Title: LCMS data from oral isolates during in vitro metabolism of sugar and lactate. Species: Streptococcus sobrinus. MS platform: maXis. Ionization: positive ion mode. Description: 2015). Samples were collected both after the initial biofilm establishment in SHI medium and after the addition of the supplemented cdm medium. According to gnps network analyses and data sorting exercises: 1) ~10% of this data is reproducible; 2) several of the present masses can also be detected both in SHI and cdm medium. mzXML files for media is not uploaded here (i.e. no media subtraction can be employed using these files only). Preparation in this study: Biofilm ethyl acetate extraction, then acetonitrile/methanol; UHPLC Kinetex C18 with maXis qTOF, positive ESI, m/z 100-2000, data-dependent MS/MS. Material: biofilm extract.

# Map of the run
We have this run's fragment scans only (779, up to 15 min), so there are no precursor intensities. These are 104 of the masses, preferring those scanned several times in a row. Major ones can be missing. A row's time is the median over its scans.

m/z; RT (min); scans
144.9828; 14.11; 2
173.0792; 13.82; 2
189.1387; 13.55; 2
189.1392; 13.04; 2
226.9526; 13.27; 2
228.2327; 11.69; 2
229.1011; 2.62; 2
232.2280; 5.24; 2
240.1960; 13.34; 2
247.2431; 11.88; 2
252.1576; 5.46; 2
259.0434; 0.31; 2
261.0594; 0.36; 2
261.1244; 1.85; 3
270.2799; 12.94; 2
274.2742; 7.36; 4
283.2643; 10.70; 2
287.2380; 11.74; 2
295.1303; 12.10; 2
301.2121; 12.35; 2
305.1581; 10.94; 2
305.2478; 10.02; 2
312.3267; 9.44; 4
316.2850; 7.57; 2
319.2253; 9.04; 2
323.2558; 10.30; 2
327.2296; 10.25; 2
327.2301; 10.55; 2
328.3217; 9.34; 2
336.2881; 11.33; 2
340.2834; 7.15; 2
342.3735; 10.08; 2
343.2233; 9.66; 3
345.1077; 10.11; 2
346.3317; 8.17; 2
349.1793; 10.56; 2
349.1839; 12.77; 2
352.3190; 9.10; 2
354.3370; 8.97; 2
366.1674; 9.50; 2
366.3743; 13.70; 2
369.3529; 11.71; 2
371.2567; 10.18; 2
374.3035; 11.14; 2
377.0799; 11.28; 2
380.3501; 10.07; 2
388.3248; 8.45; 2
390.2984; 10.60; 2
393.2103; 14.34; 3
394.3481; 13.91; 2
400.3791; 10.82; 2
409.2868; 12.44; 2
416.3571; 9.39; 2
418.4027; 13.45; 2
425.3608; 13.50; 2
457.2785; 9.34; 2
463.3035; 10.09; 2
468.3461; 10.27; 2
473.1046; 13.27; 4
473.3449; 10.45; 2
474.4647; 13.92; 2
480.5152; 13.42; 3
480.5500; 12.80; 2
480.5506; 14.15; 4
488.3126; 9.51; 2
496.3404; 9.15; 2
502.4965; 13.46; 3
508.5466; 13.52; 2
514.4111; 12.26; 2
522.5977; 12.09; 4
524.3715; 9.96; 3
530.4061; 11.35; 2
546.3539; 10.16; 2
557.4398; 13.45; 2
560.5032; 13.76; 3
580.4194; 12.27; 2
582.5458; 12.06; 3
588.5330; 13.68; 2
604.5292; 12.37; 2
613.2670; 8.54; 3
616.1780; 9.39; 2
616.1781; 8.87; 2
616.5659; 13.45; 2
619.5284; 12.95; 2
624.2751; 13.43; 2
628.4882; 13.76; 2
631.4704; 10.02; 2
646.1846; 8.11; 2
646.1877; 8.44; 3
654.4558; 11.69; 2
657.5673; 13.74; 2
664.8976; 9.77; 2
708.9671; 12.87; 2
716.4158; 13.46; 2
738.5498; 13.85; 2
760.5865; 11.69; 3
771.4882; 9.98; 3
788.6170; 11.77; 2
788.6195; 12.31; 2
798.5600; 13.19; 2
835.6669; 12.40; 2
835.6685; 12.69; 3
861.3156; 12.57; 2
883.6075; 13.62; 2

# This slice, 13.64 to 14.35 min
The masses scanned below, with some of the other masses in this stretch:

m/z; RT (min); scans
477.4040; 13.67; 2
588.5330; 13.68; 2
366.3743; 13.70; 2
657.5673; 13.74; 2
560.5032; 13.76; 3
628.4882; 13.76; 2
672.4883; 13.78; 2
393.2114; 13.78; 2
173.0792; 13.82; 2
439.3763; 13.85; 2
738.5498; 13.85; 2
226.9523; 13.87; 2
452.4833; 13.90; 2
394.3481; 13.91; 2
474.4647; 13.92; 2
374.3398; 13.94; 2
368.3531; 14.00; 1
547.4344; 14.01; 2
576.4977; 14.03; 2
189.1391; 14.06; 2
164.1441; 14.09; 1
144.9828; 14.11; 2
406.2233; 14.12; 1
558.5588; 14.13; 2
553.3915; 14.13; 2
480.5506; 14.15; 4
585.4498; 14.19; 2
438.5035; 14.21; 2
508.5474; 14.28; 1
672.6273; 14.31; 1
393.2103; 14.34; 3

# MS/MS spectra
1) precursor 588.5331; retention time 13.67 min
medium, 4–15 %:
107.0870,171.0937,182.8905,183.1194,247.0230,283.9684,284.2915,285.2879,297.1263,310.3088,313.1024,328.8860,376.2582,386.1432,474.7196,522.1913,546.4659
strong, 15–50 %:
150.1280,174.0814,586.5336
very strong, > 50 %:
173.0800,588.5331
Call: Best ion formula, uncertain: C36H71NNaO3+. This ion alone may not settle the call.

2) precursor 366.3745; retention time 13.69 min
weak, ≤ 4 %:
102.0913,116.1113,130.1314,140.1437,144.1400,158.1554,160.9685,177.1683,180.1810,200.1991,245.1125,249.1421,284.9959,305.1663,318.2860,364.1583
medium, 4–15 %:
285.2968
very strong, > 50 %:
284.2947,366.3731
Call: Ion C24H48NO+, likely [M+H]+ of C24H47NO; structure open. A better scan would help confirm this.
Peak assignments: 102.0913 C5H12NO+; 284.2947 C18H38NO+ loss of C6H10; 366.3731 C24H48NO+ precursor

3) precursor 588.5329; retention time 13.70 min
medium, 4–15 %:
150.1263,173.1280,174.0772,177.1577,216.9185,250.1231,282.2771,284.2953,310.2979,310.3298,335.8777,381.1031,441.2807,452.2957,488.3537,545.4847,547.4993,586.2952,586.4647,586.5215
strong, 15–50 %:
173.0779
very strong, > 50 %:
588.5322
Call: Best ion formula, uncertain: C36H71NNaO3+. This ion alone may not settle the call.

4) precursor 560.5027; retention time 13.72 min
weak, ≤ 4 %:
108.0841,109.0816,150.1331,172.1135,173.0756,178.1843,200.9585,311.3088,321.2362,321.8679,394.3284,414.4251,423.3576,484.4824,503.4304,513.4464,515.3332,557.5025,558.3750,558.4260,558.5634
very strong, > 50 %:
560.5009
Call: Best ion formula, uncertain: C34H67NNaO3+. This ion alone may not settle the call.

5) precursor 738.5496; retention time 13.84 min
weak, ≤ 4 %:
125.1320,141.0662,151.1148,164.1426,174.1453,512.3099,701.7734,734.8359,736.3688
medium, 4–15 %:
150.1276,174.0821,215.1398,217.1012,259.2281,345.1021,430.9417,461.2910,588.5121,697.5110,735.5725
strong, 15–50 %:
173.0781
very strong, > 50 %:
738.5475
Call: Best ion formula, uncertain: C40H78NNaO7P+. This ion alone may not settle the call.
Peak assignments: 125.1320 C9H17+; 150.1276 C10H16N+; 164.1426 C11H18N+; 173.0781 C6H14NaO4+; 215.1398 C13H20NaO+; 217.1012 C17H13+; 259.2281 C15H31O3+; 512.3099 C25H48NNaO6P+; 738.5475 C40H78NNaO7P+ precursor

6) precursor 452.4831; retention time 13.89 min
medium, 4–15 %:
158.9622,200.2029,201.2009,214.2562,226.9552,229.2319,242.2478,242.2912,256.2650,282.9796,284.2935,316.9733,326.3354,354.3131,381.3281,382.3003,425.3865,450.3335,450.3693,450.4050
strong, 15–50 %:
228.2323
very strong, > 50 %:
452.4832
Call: Best ion formula, uncertain: C30H62NO+.

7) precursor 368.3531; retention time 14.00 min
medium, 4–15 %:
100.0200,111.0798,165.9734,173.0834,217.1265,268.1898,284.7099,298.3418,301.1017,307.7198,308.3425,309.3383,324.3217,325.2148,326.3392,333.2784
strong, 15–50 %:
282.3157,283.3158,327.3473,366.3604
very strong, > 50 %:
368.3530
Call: Best ion formula, uncertain: C23H46NO2+. A better scan would help confirm this.

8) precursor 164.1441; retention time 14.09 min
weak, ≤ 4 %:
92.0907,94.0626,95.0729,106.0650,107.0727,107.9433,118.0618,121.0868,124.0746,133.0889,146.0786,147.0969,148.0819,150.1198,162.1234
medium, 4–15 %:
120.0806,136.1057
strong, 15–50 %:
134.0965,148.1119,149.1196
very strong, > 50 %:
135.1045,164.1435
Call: Ion C11H18N+, likely [M+H]+ of C11H17N; structure open. Likely class: Pyridines and derivatives.
Peak assignments: 120.0806 C8H10N+ loss of C3H8; 134.0965 C9H12N+ loss of C2H6; 148.1119 C10H14N+ loss of CH4; 164.1435 C11H18N+ precursor

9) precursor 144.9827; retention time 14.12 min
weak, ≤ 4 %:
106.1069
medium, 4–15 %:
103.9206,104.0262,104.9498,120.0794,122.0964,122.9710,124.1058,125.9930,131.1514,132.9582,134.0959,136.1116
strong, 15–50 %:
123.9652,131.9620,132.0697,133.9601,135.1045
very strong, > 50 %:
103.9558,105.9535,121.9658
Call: Reads as inorganic or metal-containing ion.

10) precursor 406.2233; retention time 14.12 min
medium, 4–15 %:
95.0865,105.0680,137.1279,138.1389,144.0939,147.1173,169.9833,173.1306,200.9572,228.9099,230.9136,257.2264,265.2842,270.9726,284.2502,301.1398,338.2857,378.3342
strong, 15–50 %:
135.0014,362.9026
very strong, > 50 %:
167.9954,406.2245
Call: Fragments with one fitting formula: 95.0865 C7H11+.

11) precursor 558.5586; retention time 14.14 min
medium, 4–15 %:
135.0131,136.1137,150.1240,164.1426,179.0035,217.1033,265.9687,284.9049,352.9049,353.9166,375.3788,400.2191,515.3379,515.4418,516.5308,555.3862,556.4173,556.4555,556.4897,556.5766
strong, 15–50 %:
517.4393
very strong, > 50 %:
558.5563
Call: Best ion formula, uncertain: C36H73NNaO+. This ion alone may not settle the call.

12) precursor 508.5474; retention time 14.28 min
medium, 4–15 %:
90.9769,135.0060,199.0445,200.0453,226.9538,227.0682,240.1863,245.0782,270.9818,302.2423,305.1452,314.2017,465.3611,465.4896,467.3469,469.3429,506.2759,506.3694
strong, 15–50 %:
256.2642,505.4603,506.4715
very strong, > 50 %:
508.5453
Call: Best ion formula, uncertain: C34H70NO+.

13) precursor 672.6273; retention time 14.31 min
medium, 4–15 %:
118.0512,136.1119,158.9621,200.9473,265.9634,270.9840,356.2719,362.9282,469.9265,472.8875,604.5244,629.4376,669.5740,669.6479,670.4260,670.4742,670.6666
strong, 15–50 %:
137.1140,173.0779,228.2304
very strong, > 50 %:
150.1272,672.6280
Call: Best ion formula, uncertain: C42H83NNaO3+. This ion alone may not settle the call.

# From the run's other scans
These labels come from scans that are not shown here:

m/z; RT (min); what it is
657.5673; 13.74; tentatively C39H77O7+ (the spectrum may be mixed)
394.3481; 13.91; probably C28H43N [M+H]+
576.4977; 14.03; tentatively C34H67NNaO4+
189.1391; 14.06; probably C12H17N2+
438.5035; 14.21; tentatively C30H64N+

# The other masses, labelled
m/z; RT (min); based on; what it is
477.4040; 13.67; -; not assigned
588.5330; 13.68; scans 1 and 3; tentatively C36H71NNaO3+
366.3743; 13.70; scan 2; probably C24H47NO [M+H]+
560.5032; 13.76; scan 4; tentatively C34H67NNaO3+
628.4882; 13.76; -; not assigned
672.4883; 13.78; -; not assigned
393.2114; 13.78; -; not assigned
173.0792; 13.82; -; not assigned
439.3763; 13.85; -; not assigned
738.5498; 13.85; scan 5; tentatively C40H78NNaO7P+
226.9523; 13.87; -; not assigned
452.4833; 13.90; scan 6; tentatively C30H62NO+
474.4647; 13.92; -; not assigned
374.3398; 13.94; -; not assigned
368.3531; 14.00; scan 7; tentatively C23H46NO2+
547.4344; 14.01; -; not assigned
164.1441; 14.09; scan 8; probably C11H17N [M+H]+
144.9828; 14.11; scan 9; probably an inorganic or metal-containing ion
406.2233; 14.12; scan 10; not assigned
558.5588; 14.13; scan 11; tentatively C36H73NNaO+
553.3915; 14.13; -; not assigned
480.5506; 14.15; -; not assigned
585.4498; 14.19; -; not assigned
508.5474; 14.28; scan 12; tentatively C34H70NO+
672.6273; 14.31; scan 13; tentatively C42H83NNaO3+
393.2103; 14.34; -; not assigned